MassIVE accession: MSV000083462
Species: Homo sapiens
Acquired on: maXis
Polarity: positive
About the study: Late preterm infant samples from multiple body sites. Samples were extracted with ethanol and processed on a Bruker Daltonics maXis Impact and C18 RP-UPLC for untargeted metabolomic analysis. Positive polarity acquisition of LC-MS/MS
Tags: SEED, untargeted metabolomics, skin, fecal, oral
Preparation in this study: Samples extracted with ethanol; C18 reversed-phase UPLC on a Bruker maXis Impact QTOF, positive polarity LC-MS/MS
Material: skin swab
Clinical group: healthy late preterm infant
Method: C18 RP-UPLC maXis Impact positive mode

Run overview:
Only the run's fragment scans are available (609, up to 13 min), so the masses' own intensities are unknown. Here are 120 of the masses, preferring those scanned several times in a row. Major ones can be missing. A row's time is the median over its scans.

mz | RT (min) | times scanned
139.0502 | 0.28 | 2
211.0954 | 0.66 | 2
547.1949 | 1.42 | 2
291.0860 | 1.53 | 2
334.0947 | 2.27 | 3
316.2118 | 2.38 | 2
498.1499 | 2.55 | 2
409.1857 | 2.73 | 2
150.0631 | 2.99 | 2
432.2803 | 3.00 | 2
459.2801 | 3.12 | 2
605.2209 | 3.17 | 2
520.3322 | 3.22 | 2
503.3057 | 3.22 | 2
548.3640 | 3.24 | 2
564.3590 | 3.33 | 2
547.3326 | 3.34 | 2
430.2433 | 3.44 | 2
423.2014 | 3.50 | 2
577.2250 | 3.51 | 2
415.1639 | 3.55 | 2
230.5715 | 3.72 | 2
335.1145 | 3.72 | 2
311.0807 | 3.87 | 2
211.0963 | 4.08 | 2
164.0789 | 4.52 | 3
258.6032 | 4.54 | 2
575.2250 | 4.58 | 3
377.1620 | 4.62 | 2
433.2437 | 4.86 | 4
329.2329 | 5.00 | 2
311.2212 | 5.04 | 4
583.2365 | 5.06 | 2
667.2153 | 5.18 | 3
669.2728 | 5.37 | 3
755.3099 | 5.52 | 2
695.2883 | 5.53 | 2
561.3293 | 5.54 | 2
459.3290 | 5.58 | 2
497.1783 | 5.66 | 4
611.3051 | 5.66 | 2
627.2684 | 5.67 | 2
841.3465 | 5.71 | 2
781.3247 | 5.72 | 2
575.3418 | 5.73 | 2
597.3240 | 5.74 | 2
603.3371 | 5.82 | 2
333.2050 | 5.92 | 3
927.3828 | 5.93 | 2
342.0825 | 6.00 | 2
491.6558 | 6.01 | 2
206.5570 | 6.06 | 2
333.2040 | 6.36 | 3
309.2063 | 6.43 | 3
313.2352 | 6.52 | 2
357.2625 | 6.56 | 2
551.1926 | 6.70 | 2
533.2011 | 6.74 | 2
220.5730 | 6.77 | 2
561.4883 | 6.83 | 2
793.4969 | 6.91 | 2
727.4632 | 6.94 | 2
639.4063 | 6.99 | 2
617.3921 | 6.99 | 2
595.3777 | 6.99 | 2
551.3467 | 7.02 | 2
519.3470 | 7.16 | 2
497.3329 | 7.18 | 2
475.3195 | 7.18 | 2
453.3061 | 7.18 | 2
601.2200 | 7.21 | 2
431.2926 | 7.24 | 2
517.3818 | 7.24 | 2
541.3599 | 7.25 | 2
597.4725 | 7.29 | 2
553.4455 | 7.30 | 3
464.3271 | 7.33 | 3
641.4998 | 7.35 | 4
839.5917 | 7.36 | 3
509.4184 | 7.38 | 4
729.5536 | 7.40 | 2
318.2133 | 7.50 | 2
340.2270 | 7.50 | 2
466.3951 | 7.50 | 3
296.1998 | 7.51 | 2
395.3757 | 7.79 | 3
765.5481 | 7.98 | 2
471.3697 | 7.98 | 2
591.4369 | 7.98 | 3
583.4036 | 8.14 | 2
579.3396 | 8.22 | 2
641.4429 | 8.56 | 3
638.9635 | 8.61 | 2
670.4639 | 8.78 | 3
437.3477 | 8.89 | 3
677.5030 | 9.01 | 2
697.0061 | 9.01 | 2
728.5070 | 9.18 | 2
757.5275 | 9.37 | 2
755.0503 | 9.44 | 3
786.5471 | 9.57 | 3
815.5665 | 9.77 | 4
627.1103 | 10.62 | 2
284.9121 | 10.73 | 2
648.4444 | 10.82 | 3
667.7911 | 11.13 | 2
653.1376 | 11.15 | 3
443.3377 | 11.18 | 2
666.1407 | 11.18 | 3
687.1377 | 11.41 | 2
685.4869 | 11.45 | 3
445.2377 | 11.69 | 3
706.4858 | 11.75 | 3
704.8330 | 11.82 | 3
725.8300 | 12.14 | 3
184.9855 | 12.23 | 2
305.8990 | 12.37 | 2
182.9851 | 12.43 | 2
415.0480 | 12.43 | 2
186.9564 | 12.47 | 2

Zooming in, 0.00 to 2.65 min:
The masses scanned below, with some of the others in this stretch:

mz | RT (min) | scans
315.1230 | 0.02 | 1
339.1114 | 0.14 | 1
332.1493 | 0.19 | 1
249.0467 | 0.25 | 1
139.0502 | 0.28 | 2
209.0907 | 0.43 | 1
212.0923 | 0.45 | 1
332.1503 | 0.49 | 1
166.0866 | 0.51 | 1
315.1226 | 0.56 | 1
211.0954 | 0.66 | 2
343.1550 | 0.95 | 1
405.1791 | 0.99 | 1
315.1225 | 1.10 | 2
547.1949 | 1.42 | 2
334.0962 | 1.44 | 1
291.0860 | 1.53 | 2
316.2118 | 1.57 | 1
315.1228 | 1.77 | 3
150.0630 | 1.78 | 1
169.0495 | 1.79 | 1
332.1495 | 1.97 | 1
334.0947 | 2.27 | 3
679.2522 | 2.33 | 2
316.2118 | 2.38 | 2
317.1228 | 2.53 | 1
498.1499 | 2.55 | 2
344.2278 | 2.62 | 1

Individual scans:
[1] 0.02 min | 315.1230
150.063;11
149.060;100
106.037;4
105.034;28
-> [M+H]+ of C18H18O5; best candidate, uncertain: Diethylene glycol dibenzoate, O=C(OCCOCCOC(=O)c1ccccc1)c1ccccc1. (p = 0.56).
Possible structures for C18H18O5 [M+H]+ (probability): Diethylene glycol dibenzoate, O=C(OCCOCCOC(=O)c1ccccc1)c1ccccc1 0.56; other 0.44
Fragment ions: m/z 149.060 C9H9O2+ loss of C9H10O3; m/z 105.034 C7H5O+

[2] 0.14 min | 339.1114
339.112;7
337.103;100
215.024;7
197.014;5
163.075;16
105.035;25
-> [M+Na]+ of C18H18O5; best candidate, uncertain: Diethylene glycol dibenzoate, O=C(OCCOCCOC(=O)c1ccccc1)c1ccccc1. What was isolated is the M+2 isotope of that ion. (p = 0.70)

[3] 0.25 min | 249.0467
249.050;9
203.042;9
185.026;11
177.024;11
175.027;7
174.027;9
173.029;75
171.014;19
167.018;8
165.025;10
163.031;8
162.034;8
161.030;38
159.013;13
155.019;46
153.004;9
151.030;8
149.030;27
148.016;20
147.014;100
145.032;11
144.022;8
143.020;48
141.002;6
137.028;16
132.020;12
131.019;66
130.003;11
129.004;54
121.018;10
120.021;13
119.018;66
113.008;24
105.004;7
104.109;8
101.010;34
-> Candidate ion formulas, none certain: C6H9N4O7+, score 0.31.

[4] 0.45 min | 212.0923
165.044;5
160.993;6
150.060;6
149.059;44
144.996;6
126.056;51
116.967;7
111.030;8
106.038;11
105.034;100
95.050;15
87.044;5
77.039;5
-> Ion formula C10H14NO4+; adduct and structure open. A better scan would help confirm this. (p = 0.98).
Fragment ions: m/z 149.059 C9H9O2+ loss of CH5NO2; m/z 126.056 C6H8NO2+ loss of C4H6O2; m/z 105.034 C7H5O+ loss of C3H9NO3; m/z 95.050 C6H7O+ loss of C4H7NO3; m/z 87.044 C4H7O2+ loss of C6H7NO2; m/z 77.039 C6H5+ loss of C4H9NO4

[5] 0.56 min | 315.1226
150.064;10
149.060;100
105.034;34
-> [M+H]+ of C18H18O5; best candidate, uncertain: Diethylene glycol dibenzoate, O=C(OCCOCCOC(=O)c1ccccc1)c1ccccc1. (p = 0.56).
Possible structures for C18H18O5 [M+H]+ (probability): Diethylene glycol dibenzoate, O=C(OCCOCCOC(=O)c1ccccc1)c1ccccc1 0.56; other 0.44
Fragment ions: m/z 149.060 C9H9O2+ loss of C9H10O3; m/z 105.034 C7H5O+

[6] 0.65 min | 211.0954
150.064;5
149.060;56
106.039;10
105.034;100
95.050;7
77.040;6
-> Likely 2-(2-Hydroxyethoxy)ethyl benzoate, O=C(OCCOCCO)c1ccccc1 (C11H14O4, [M+H]+). (p = 0.75). Likely class: Benzene and substituted derivatives.
Possible structures for C11H14O4 [M+H]+ (probability): 2-(2-Hydroxyethoxy)ethyl benzoate, O=C(OCCOCCO)c1ccccc1 0.75; other 0.25
Fragment ions: m/z 149.060 C9H9O2+ (*CCOC(=O)c1ccccc1); m/z 105.034 C7H5O+ benzoyl; m/z 95.050 C6H7O+ loss of C5H8O3; m/z 77.040 C6H5+ phenyl

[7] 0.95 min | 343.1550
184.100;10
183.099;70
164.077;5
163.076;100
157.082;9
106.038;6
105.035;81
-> [M+H]+ of C20H22O5; a weak lead is Di(propylene glycol) dibenzoate, CC(COCC(C)OC(=O)c1ccccc1)OC(=O)c1ccccc1 or something close to it. (p = 0.62).
Possible structures for C20H22O5 [M+H]+ (probability): Di(propylene glycol) dibenzoate, CC(COCC(C)OC(=O)c1ccccc1)OC(=O)c1ccccc1 0.31; 2-(2-benzoyloxypropoxy)propyl benzoate, CC(COC(=O)c1ccccc1)OCC(C)OC(=O)c1ccccc1 0.20; 3-(3-benzoyloxypropoxy)propyl benzoate, O=C(OCCCOCCCOC(=O)c1ccccc1)c1ccccc1 0.10; 3-(2-benzoyloxypropoxy)propyl benzoate, CC(COCCCOC(=O)c1ccccc1)OC(=O)c1ccccc1 0.04; other 0.35
Fragment ions: m/z 163.076 C10H11O2+ loss of C10H12O3; m/z 105.035 C7H5O+

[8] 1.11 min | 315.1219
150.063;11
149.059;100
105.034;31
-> Likely Diethylene glycol dibenzoate, O=C(OCCOCCOC(=O)c1ccccc1)c1ccccc1 (C18H18O5, [M+H]+). A better scan would help confirm this. (p = 0.82).
Possible structures for C18H18O5 [M+H]+ (probability): Diethylene glycol dibenzoate, O=C(OCCOCCOC(=O)c1ccccc1)c1ccccc1 0.82; other 0.18
Fragment ions: m/z 149.059 C9H9O2+ (*CCOC(=O)c1ccccc1); m/z 105.034 C7H5O+ benzoyl

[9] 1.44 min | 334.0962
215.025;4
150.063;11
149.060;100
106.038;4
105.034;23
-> No annotation.

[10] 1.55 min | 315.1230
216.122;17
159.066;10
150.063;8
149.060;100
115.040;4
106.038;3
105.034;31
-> [M+H]+ of C18H18O5; best candidate, uncertain: Diethylene glycol dibenzoate, O=C(OCCOCCOC(=O)c1ccccc1)c1ccccc1. (p = 0.55).
Possible structures for C18H18O5 [M+H]+ (probability): Diethylene glycol dibenzoate, O=C(OCCOCCOC(=O)c1ccccc1)c1ccccc1 0.55; other 0.45
Fragment ions: m/z 159.066 C7H11O4+ loss of C11H8O; m/z 149.060 C9H9O2+ loss of C9H10O3; m/z 105.034 C7H5O+

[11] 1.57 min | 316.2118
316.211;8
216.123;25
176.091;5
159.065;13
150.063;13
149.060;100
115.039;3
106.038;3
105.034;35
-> [M+H]+ of C16H29NO5; a weak lead is COC(=O)CCC(=O)OCCN1C(C)(C)CC(O)CC1(C)C or something close to it. A better scan would help confirm this. (p = 0.52).
Possible structures for C16H29NO5 [M+H]+ (probability): COC(=O)CCC(=O)OCCN1C(C)(C)CC(O)CC1(C)C 0.33; C=C(CC(=O)OC)OOCCN1C(C)(C)CC(O)CC1(C)C 0.06; COC(=O)CCC(=O)OCCN1C(C)(C)CCC(O)C1(C)C 0.04; other 0.57
Fragment ions: m/z 316.211 C16H30NO5+ (precursor); m/z 216.123 C10H18NO4+ loss of C6H12O; m/z 176.091 C7H14NO4+ loss of C9H16O; m/z 159.065 C7H11O4+ loss of C9H19NO; m/z 149.060 C9H9O2+; m/z 105.034 C7H5O+

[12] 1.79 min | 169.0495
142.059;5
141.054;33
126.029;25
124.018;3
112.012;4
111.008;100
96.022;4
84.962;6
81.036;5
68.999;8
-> [M+H]+ of C8H8O4; probably 2,6-Dimethoxyquinone, COC1=CC(=O)C=C(OC)C1=O or a near isomer. A better scan would help confirm this. (p = 0.77).
Possible structures for C8H8O4 [M+H]+ (probability): 2,6-Dimethoxyquinone, COC1=CC(=O)C=C(OC)C1=O 0.43; 5,6-dimethoxyfuro[3,2-b]furan, COc1oc2ccoc2c1OC 0.05; 1-(3-acetyl-1,4-dioxin-2-yl)ethanone, CC(=O)C1=C(C(C)=O)OC=CO1 0.04; other 0.48
Fragment ions: m/z 141.054 C7H9O3+ loss of CO; m/z 111.008 C5H3O3+ loss of C3H6O

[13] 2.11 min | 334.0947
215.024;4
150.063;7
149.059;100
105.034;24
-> Candidate ion formulas, none certain: C15H17N3O4P+, score 0.09.

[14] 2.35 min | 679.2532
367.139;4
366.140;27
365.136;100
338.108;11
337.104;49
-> Candidate ion formulas, none certain: C40H39O10+, score 0.13.

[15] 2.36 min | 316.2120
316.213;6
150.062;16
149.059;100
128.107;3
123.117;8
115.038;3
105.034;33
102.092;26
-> C16H30NO5+; most likely C16H29NO5 as [M+H]+. No structure assigned. A better scan would help confirm this. (p = 0.84).
Possible structures for C16H29NO5 [M+H]+ (probability): COC(=O)CCC(=O)OCCN1C(C)(C)CC(O)CC1(C)C 0.09; CC1(C)CC(OC(=O)CCCC(=O)O)CC(C)(C)N1CCO (in silico) 0.03; other 0.88
Fragment ions: m/z 316.213 C16H30NO5+ (precursor); m/z 149.059 C9H9O2+; m/z 123.117 C9H15+ loss of C7H15NO5; m/z 105.034 C7H5O+; m/z 102.092 C5H12NO+

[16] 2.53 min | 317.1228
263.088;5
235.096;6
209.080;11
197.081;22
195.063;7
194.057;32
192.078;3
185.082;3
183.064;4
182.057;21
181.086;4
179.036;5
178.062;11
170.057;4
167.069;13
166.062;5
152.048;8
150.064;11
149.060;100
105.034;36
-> [M+H]+ of C18H18O5; best candidate, uncertain: Diethylene glycol dibenzoate, O=C(OCCOCCOC(=O)c1ccccc1)c1ccccc1. What was isolated is the M+2 isotope of that ion. (p = 0.52)

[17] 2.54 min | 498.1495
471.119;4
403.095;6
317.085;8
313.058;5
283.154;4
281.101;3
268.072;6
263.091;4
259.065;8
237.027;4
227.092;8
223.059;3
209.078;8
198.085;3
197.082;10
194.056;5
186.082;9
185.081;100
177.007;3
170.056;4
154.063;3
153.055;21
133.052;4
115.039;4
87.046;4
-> Ion formula probably C19H29N3NaO9S+. This ion alone may not settle the call. (p = 0.54).
Fragment ions: m/z 259.065 C11H15O5S+; m/z 185.081 C9H13O4+; m/z 153.055 C8H9O3+

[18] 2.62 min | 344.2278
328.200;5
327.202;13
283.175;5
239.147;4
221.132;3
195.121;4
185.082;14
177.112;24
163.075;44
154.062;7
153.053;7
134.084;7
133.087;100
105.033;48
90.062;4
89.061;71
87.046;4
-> Likely heptaethylene glycol, OCCOCCOCCOCCOCCOCCOCCO (C14H30O8, [M+NH4]+). (p = 0.86).
Possible structures for C14H30O8 [M+NH4]+ (probability): heptaethylene glycol, OCCOCCOCCOCCOCCOCCOCCO 0.86; other 0.14
Fragment ions: m/z 328.200 C13H30NO8+ loss of CH4; m/z 327.202 C14H31O8+ loss of NH3; m/z 283.175 C12H27O7+ (*OCCOCCOCCOCCOCCOCCO); m/z 239.147 C10H23O6+ (*OCCOCCOCCOCCOCCO); m/z 195.121 C8H19O5+ (*OCCOCCOCCOCCO); m/z 185.082 C9H13O4+; m/z 177.112 C8H17O4+ (*CCOCCOCCOCCO); m/z 163.075 C10H11O2+; m/z 153.053 C8H9O3+; m/z 133.087 C6H13O3+ (*CCOCCOCCO); m/z 105.033 C7H5O+; m/z 89.061 C4H9O2+ (*CCOCCO); m/z 87.046 C4H7O2+

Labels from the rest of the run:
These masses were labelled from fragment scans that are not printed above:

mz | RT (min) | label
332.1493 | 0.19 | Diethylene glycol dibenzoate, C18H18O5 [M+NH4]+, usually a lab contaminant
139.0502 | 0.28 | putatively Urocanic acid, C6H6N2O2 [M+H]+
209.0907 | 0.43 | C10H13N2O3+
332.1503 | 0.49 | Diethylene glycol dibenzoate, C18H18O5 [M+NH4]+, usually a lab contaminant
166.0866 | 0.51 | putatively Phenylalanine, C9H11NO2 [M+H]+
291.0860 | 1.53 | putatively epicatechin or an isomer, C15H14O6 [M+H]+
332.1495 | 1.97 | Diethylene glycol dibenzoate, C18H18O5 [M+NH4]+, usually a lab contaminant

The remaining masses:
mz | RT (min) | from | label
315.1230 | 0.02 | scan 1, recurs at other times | tentatively Diethylene glycol dibenzoate, C18H18O5 [M+H]+, usually a lab contaminant (perhaps background, or a peak's tail)
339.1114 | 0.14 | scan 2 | perhaps an isotope peak of C18H18NaO5+
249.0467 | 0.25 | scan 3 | no label
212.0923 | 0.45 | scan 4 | probably C10H14NO4+
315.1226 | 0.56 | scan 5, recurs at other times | tentatively Diethylene glycol dibenzoate, C18H18O5 [M+H]+, usually a lab contaminant (perhaps background, or a peak's tail)
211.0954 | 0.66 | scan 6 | likely 2-(2-Hydroxyethoxy)ethyl benzoate, C11H14O4 [M+H]+, usually a lab contaminant
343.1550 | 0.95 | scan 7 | tentatively Di(propylene glycol) dibenzoate or an isomer, C20H22O5 [M+H]+, usually a lab contaminant
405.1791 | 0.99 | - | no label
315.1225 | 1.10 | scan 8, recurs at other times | likely Diethylene glycol dibenzoate, C18H18O5 [M+H]+, usually a lab contaminant (perhaps background, or a peak's tail)
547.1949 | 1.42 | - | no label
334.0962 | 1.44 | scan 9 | no label
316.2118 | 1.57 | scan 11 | tentatively COC(=O)CCC(=O)OCCN1C(C)(C)CC(O)CC1(C)C or an isomer, C16H29NO5 [M+H]+, usually a lab contaminant
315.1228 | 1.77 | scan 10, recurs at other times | tentatively Diethylene glycol dibenzoate, C18H18O5 [M+H]+, usually a lab contaminant (perhaps background, or a peak's tail)
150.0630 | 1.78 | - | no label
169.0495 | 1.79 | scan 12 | likely 2,6-Dimethoxyquinone or an isomer, C8H8O4 [M+H]+
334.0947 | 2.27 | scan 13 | no label
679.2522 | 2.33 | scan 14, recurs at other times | no label (perhaps background, or a peak's tail)
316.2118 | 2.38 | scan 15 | probably C16H29NO5 [M+H]+
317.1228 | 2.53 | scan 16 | perhaps an isotope peak of C18H19O5+
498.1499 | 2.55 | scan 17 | tentatively C19H29N3NaO9S+
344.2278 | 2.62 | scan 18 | likely heptaethylene glycol, C14H30O8 [M+NH4]+, usually a lab contaminant